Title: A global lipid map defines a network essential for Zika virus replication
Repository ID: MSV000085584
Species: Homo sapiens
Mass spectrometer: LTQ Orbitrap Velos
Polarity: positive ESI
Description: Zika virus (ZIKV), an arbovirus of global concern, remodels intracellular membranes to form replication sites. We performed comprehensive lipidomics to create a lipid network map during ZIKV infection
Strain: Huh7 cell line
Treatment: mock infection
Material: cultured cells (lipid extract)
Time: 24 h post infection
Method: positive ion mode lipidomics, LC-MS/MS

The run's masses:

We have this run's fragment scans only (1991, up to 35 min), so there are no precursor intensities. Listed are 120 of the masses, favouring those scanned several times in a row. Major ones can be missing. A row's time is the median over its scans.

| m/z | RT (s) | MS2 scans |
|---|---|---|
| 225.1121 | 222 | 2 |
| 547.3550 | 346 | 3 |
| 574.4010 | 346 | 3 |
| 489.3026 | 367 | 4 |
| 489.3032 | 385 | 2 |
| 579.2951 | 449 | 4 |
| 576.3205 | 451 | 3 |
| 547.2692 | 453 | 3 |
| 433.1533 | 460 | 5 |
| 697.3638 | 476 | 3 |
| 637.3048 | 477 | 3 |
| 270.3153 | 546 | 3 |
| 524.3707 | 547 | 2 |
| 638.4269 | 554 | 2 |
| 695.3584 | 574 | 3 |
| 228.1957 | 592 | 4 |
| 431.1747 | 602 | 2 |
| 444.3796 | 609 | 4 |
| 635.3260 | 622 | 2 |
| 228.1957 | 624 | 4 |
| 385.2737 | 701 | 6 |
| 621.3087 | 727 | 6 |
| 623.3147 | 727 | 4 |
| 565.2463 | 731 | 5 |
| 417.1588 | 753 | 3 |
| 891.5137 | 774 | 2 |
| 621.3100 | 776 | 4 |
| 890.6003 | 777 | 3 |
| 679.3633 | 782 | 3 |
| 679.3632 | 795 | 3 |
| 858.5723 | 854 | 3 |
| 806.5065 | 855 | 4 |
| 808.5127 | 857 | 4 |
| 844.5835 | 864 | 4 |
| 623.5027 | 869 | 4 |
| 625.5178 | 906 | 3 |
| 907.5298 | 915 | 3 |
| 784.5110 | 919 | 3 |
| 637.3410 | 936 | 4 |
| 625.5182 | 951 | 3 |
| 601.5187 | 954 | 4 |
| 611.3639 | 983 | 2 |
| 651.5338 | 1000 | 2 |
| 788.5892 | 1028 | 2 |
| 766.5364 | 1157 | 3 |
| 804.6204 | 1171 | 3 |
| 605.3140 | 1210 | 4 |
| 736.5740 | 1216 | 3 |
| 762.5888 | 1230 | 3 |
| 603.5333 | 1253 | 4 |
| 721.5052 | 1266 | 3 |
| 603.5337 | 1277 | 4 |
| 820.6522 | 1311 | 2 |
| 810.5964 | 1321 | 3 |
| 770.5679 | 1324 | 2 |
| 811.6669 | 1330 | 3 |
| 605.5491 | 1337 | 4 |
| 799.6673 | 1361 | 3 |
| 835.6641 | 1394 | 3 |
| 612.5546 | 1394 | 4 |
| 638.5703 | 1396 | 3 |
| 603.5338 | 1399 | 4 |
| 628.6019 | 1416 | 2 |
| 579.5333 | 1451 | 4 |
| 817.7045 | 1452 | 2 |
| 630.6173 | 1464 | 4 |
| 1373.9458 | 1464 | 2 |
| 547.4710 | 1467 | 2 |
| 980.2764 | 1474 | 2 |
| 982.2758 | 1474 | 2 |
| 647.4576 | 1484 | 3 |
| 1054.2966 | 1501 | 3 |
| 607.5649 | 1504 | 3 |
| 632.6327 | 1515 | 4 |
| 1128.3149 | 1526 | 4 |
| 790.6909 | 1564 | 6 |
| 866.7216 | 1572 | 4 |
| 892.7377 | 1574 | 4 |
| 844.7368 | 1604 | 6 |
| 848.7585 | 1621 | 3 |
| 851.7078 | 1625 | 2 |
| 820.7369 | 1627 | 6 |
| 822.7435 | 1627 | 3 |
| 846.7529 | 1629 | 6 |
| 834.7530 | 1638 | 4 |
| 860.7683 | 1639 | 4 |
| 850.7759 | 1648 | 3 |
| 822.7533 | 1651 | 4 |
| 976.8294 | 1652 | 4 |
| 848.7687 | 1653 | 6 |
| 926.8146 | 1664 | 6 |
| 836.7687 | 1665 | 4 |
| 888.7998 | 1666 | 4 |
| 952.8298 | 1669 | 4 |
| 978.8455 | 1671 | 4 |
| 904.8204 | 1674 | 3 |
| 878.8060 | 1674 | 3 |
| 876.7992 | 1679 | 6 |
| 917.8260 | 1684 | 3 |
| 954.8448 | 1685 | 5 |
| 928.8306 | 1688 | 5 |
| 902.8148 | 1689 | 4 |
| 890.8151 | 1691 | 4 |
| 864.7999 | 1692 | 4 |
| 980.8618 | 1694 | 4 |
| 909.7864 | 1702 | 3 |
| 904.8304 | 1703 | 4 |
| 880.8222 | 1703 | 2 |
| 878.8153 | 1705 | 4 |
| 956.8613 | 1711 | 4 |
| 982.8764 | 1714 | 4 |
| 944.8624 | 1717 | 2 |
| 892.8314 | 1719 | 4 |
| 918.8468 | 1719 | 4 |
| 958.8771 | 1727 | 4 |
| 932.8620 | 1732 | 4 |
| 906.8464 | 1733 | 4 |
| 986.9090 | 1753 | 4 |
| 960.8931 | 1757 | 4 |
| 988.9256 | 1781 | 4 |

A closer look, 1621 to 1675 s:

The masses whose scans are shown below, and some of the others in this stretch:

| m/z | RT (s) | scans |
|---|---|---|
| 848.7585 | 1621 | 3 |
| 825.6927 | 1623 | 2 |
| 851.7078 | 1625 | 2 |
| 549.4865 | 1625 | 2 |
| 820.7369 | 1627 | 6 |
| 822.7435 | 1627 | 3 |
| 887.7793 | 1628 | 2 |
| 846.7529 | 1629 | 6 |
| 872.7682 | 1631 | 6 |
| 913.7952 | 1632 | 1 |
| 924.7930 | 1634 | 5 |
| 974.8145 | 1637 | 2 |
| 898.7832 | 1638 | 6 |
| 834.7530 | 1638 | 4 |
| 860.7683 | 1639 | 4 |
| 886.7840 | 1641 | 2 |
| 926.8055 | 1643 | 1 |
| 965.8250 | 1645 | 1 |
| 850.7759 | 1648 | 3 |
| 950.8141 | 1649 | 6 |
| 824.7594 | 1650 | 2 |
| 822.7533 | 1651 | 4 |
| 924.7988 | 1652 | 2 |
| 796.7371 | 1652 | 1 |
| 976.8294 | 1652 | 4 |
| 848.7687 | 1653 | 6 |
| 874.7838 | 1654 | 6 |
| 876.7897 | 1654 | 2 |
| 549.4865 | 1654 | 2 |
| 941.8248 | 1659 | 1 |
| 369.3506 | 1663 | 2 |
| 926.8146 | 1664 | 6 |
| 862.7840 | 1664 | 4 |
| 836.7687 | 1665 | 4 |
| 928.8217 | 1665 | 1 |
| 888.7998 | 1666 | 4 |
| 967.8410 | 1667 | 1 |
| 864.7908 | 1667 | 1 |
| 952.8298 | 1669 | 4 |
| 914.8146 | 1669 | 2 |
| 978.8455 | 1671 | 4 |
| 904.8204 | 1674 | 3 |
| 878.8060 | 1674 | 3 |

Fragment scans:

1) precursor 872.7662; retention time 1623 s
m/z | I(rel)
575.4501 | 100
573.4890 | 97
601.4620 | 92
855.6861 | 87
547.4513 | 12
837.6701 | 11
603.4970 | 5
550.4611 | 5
Best ion formula, uncertain: C55H102NO6+. Much of the strong signal is not assigned to this ion.

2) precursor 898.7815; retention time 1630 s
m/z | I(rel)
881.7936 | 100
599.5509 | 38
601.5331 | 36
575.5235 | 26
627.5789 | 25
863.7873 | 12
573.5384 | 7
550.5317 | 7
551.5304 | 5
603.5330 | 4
The ion is C57H104NO6+. This scan alone may not settle the call.

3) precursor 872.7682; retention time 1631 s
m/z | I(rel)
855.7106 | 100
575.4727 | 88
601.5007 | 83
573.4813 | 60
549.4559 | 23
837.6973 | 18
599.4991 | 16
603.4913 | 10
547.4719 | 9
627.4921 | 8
The ion is C55H102NO6+.

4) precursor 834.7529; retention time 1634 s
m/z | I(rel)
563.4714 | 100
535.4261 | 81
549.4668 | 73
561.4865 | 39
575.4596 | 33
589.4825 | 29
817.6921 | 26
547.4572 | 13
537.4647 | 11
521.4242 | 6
The ion is C52H100NO6+.

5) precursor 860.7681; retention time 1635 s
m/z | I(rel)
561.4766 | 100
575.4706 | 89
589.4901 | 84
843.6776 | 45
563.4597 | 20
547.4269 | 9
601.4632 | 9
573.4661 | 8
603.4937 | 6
Best ion formula, uncertain: C54H102NO6+.

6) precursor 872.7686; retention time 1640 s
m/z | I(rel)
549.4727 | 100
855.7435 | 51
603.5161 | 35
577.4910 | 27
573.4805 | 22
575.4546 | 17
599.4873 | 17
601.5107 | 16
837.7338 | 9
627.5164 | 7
The ion is C55H102NO6+.

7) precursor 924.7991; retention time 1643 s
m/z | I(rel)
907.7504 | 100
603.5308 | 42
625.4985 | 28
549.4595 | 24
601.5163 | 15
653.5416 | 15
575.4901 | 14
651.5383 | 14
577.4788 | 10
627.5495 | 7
The ion is C59H106NO6+. This scan alone may not settle the call. Much of the strong signal is not assigned to this ion.

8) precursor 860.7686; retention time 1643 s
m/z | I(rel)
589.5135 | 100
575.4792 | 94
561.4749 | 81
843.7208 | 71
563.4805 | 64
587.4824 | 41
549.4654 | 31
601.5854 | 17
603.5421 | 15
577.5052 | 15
The ion is C54H102NO6+. Much of the strong signal is not assigned to this ion.

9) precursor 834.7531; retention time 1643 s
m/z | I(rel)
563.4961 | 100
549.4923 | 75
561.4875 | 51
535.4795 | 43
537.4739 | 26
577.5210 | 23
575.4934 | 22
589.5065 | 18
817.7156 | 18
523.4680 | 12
The ion is C52H100NO6+.

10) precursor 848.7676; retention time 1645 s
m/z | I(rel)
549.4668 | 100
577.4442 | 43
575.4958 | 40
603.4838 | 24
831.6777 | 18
Best ion formula, uncertain: C53H102NO6+. Much of the strong signal is not assigned to this ion.

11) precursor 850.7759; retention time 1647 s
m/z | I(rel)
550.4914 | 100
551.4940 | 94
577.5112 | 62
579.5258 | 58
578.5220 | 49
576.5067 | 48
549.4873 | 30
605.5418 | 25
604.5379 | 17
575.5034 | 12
Best ion formula, uncertain: C53H102NO6+. What was isolated is the M+2 isotope of that ion.

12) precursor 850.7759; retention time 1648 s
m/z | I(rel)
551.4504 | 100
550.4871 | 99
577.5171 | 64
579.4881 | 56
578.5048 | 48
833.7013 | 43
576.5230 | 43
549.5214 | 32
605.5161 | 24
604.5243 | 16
Best ion formula, uncertain: C53H102NO6+. What was isolated is the M+2 isotope of that ion.

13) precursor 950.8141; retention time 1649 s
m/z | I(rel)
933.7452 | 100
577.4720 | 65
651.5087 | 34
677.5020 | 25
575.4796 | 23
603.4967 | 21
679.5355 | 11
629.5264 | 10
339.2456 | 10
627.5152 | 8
Best ion formula, uncertain: C61H108NO6+. Much of the strong signal is not assigned to this ion.

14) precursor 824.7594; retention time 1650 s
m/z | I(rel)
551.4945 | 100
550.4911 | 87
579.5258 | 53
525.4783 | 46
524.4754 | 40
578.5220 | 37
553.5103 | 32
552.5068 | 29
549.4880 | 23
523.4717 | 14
The ion is C51H100NO6+. What was isolated is the M+2 isotope of that ion.

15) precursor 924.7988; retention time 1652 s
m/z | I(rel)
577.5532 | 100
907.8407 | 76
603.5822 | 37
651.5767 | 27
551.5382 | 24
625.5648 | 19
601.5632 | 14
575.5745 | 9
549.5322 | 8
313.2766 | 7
Best ion formula, uncertain: C59H106NO6+.
Annotated peaks:
- m/z 577.5532 C38H73O3+
- m/z 575.5745 C39H75O2+
- m/z 551.5382 C36H71O3+

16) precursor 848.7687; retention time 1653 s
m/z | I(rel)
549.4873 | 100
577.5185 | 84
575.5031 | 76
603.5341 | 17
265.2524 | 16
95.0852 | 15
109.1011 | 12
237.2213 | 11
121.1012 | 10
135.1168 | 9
Level 3: TG 50:2 | C53H98O6 | [M+NH4]+.
Annotated peaks:
- m/z 603.5341 C39H71O4+
- m/z 577.5185 C37H69O4+
- m/z 575.5031 C37H67O4+
- m/z 549.4873 C35H65O4+
- m/z 265.2524 C18H33O+
- m/z 237.2213 C16H29O+
- m/z 135.1168 C10H15+
- m/z 121.1012 C9H13+
- m/z 109.1011 C8H13+
- m/z 95.0852 C7H11+

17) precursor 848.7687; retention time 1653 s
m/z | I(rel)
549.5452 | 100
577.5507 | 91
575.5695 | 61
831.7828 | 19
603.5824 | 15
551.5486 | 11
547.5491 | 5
The ion is C53H102NO6+. This scan alone may not settle the call.

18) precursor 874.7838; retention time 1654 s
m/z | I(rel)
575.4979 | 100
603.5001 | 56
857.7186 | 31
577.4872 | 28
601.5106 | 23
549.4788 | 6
The ion is C55H104NO6+.

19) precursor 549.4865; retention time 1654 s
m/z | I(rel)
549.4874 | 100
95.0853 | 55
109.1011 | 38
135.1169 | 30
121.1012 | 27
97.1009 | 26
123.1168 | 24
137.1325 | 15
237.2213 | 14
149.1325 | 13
The ion is C35H65O4+. Confidence 0.99.
Annotated peaks:
- m/z 549.4874 precursor
- m/z 237.2213 C16H29O+
- m/z 149.1325 C11H17+
- m/z 137.1325 C10H17+
- m/z 135.1169 C10H15+
- m/z 123.1168 C9H15+
- m/z 121.1012 C9H13+
- m/z 109.1011 C8H13+
- m/z 97.1009 C7H13+
- m/z 95.0853 C7H11+

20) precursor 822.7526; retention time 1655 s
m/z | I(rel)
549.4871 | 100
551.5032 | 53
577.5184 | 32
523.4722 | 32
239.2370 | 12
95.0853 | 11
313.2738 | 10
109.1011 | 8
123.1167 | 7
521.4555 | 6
[M+NH4]+ of TG 48:1, C51H96O6 (rule-based lipid annotation).
Annotated peaks:
- m/z 577.5184 C37H69O4+
- m/z 551.5032 C35H67O4+
- m/z 549.4871 C35H65O4+
- m/z 523.4722 C33H63O4+
- m/z 521.4555 C33H61O4+
- m/z 313.2738 C19H37O3+
- m/z 239.2370 C16H31O+
- m/z 123.1167 C9H15+
- m/z 109.1011 C8H13+
- m/z 95.0853 C7H11+

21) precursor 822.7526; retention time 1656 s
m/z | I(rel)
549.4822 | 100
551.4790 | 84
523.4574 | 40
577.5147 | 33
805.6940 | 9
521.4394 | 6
The ion is C51H100NO6+. Much of the strong signal is not assigned to this ion.

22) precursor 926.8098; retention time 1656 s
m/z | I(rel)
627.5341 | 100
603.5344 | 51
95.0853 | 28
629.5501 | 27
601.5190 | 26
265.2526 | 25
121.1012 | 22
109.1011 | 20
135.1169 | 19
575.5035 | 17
Best ion formula, uncertain: C59H108NO6+.
Annotated peaks:
- m/z 629.5501 C41H73O4+
- m/z 627.5341 C41H71O4+
- m/z 603.5344 C39H71O4+
- m/z 601.5190 C39H69O4+
- m/z 575.5035 C37H67O4+
- m/z 265.2526 C18H33O+
- m/z 135.1169 C10H15+
- m/z 121.1012 C9H13+
- m/z 109.1011 C8H13+
- m/z 95.0853 C7H11+

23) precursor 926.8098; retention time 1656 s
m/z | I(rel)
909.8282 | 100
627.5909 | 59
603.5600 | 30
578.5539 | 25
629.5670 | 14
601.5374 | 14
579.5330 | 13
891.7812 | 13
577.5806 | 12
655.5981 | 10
Best ion formula, uncertain: C59H106NO6+. What was isolated is the M+2 isotope of that ion.

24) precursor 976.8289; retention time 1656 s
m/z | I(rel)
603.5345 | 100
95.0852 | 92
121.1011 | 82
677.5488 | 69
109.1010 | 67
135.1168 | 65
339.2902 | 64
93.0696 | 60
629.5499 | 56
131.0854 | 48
The ion is C63H110NO6+. Confidence 0.99.
Annotated peaks:
- m/z 677.5488 C45H73O4+
- m/z 629.5499 C41H73O4+
- m/z 603.5345 C39H71O4+
- m/z 339.2902 C21H39O3+
- m/z 135.1168 C10H15+
- m/z 131.0854 C10H11+
- m/z 121.1011 C9H13+
- m/z 109.1010 C8H13+
- m/z 95.0852 C7H11+
- m/z 93.0696 C7H9+

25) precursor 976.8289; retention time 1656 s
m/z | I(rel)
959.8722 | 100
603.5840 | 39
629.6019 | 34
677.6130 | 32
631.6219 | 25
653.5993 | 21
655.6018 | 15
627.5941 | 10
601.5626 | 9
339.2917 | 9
Best ion formula, uncertain: C63H110NO6+.

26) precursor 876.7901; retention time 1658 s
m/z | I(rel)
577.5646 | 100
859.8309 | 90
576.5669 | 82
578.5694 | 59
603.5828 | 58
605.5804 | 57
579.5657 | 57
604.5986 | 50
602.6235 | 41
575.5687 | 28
Best ion formula, uncertain: C55H104NO6+. What was isolated is the M+2 isotope of that ion.

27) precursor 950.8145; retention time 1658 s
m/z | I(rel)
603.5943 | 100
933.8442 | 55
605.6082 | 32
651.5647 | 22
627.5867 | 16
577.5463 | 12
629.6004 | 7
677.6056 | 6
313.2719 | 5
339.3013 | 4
Best ion formula, uncertain: C61H108NO6+. Confidence 0.85.
Annotated peaks:
- m/z 677.6056 C43H81O5+
- m/z 629.6004 C46H77+
- m/z 627.5867 C46H75+

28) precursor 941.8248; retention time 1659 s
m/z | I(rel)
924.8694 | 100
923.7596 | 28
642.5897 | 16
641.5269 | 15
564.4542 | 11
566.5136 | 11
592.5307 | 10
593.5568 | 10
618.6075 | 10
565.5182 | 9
Best ion formula, uncertain: C59H109N2O6+. This ion alone may not settle the call.

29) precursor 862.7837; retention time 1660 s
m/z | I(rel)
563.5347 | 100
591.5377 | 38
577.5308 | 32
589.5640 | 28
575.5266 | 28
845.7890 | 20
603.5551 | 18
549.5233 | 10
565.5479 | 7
Best ion formula, uncertain: C54H104NO6+.

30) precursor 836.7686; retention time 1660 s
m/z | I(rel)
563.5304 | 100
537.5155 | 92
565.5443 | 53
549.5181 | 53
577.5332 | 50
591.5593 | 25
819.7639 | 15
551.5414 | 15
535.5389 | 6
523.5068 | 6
Best ion formula, uncertain: C52H102NO6+. This scan alone may not settle the call.

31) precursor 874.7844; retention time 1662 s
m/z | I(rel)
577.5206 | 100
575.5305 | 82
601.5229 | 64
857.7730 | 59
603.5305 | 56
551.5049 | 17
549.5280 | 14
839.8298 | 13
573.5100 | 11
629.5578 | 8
Likely formula C55H100O6 ([M+NH4]+, ion C55H104NO6+).

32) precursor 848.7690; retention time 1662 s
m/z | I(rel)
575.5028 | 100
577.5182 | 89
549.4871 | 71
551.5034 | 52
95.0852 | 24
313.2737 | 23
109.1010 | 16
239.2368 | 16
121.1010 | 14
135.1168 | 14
triacylglycerol; TG 50:2; C53H98O6; [M+NH4]+. Only the total of carbons and double bonds is known.
Annotated peaks:
- m/z 577.5182 C37H69O4+
- m/z 575.5028 C37H67O4+
- m/z 551.5034 C35H67O4+
- m/z 549.4871 C35H65O4+
- m/z 313.2737 C19H37O3+
- m/z 239.2368 C16H31O+
- m/z 135.1168 C10H15+
- m/z 121.1010 C9H13+
- m/z 109.1010 C8H13+
- m/z 95.0852 C7H11+

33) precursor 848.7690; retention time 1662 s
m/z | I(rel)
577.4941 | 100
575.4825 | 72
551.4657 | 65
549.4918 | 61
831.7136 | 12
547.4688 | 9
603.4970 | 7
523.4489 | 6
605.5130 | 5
Best ion formula, uncertain: C53H102NO6+. This scan alone may not settle the call. Much of the strong signal is not assigned to this ion.

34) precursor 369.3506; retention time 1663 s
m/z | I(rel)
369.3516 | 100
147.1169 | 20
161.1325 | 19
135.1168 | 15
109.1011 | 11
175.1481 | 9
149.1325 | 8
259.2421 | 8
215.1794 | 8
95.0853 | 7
The ion is C27H45+. Confidence 1.00.
Annotated peaks:
- m/z 369.3516 precursor
- m/z 259.2421 C19H31+
- m/z 215.1794 C16H23+
- m/z 175.1481 C13H19+
- m/z 161.1325 C12H17+
- m/z 149.1325 C11H17+
- m/z 147.1169 C11H15+
- m/z 135.1168 C10H15+
- m/z 109.1011 C8H13+
- m/z 95.0853 C7H11+

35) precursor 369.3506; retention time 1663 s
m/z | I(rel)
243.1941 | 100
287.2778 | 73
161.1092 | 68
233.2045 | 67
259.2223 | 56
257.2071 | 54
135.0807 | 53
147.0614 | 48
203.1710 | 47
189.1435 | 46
The ion is C27H45+. This scan alone may not settle the call. Much of the strong signal is not assigned to this ion.

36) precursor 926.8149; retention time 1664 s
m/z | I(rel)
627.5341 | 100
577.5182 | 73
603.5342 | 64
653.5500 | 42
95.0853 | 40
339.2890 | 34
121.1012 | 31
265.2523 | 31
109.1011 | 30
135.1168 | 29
[M+NH4]+ of TG 56:5, C59H104O6 (rule-based lipid annotation).
Annotated peaks:
- m/z 653.5500 C43H73O4+
- m/z 627.5341 C41H71O4+
- m/z 603.5342 C39H71O4+
- m/z 577.5182 C37H69O4+
- m/z 339.2890 C21H39O3+
- m/z 265.2523 C18H33O+
- m/z 135.1168 C10H15+
- m/z 121.1012 C9H13+
- m/z 109.1011 C8H13+
- m/z 95.0853 C7H11+

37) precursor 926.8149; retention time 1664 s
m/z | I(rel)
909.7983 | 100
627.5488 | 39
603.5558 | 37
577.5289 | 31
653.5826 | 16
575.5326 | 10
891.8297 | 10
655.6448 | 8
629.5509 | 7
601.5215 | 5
Best ion formula, uncertain: C59H108NO6+. This scan alone may not settle the call.

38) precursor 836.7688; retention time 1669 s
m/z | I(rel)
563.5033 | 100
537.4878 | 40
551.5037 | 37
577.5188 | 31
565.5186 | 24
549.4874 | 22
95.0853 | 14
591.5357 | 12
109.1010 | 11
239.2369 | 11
triacylglycerol; TG 49:1; C52H98O6; [M+NH4]+. Sum composition; the individual chains are not resolved.
Annotated peaks:
- m/z 591.5357 C38H71O4+
- m/z 577.5188 C37H69O4+
- m/z 565.5186 C36H69O4+
- m/z 563.5033 C36H67O4+
- m/z 551.5037 C35H67O4+
- m/z 549.4874 C35H65O4+
- m/z 537.4878 C34H65O4+
- m/z 239.2369 C16H31O+
- m/z 109.1010 C8H13+
- m/z 95.0853 C7H11+

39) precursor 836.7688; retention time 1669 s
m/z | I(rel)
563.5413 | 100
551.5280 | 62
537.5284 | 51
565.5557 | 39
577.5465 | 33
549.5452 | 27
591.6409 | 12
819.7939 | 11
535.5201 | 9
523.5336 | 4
The ion is C52H102NO6+. This scan alone may not settle the call. Confidence 0.98.
Annotated peaks:
- m/z 565.5557 C37H73O3+
- m/z 563.5413 C37H71O3+

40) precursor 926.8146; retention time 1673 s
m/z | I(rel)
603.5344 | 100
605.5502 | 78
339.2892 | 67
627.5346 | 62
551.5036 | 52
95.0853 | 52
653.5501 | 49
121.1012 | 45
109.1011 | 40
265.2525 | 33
The ion is C59H108NO6+. Confidence 1.00.
Annotated peaks:
- m/z 653.5501 C43H73O4+
- m/z 627.5346 C41H71O4+
- m/z 605.5502 C39H73O4+
- m/z 603.5344 C39H71O4+
- m/z 551.5036 C35H67O4+
- m/z 339.2892 C21H39O3+
- m/z 265.2525 C18H33O+
- m/z 121.1012 C9H13+
- m/z 109.1011 C8H13+
- m/z 95.0853 C7H11+

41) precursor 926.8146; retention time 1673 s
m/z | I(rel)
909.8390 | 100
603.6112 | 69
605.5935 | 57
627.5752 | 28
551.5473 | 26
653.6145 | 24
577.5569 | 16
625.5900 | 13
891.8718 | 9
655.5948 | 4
Best ion formula, uncertain: C59H108NO6+.

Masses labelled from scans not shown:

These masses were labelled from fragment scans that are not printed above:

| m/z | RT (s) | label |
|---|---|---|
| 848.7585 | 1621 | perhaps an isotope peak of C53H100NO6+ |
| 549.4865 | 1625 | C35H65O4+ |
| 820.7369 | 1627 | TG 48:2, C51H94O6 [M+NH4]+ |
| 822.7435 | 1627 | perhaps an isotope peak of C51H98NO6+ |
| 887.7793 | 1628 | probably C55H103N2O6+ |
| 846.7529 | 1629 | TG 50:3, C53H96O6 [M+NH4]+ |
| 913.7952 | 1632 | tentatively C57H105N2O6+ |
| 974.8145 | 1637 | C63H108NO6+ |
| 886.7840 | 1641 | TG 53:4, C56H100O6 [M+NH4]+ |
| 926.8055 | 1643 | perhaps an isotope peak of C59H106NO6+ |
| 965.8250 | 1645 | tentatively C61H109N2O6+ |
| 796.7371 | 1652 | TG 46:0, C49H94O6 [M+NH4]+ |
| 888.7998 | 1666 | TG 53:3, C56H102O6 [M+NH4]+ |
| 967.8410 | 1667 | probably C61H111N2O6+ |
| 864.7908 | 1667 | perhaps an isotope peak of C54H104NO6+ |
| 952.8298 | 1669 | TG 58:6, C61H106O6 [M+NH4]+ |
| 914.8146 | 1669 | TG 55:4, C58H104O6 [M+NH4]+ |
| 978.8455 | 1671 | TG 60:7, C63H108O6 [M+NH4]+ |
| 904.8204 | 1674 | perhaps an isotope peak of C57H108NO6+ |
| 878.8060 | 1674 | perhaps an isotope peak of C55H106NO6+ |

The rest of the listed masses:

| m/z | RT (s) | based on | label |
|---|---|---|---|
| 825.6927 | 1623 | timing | probably [M+Na]+ of the molecule that gives 820.7369 (TG 48:2) |
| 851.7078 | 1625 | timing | probably [M+Na]+ of the molecule that gives 846.7529 (TG 50:3) |
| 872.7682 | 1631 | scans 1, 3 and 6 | tentatively C55H102NO6+ (the spectrum may be mixed) |
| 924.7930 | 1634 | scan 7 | probably C59H106NO6+ (the spectrum may be mixed) |
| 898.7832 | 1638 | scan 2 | probably C57H104NO6+ |
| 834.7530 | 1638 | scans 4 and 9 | probably C52H100NO6+ |
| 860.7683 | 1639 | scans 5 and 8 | tentatively C54H102NO6+ |
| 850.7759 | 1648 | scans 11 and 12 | perhaps an isotope peak of C53H102NO6+ |
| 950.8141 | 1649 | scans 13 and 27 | tentatively C61H108NO6+ (the spectrum may be mixed) |
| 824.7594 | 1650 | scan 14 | perhaps an isotope peak of C51H100NO6+ |
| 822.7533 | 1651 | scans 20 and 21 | TG 48:1, C51H96O6 [M+NH4]+ |
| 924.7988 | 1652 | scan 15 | tentatively C59H106NO6+ |
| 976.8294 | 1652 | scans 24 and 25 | C63H110NO6+ |
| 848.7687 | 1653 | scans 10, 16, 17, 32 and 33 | TG 50:2, C53H98O6 [M+NH4]+ |
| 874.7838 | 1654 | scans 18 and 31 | probably C55H100O6 [M+NH4]+ |
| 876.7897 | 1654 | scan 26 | perhaps an isotope peak of C55H104NO6+ |
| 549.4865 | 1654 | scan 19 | C35H65O4+ |
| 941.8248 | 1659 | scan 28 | tentatively C59H109N2O6+ |
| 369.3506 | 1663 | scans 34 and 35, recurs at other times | C27H45+ (perhaps background, or a peak's tail) |
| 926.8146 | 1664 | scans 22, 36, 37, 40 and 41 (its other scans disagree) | TG 56:5, C59H104O6 [M+NH4]+ |
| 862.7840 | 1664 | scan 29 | tentatively C54H104NO6+ |
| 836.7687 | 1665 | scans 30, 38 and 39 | TG 49:1, C52H98O6 [M+NH4]+ |
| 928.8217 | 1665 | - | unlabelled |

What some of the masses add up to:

- At 1627 s, 2 masses probably come from one molecule, TG 48:2 (C51H94O6): 820.7369 [M+NH4]+ and 825.6927 [M+Na]+.
- At 1629 s, 2 masses probably come from one molecule, TG 50:3 (C53H96O6): 846.7529 [M+NH4]+ and 851.7078 [M+Na]+.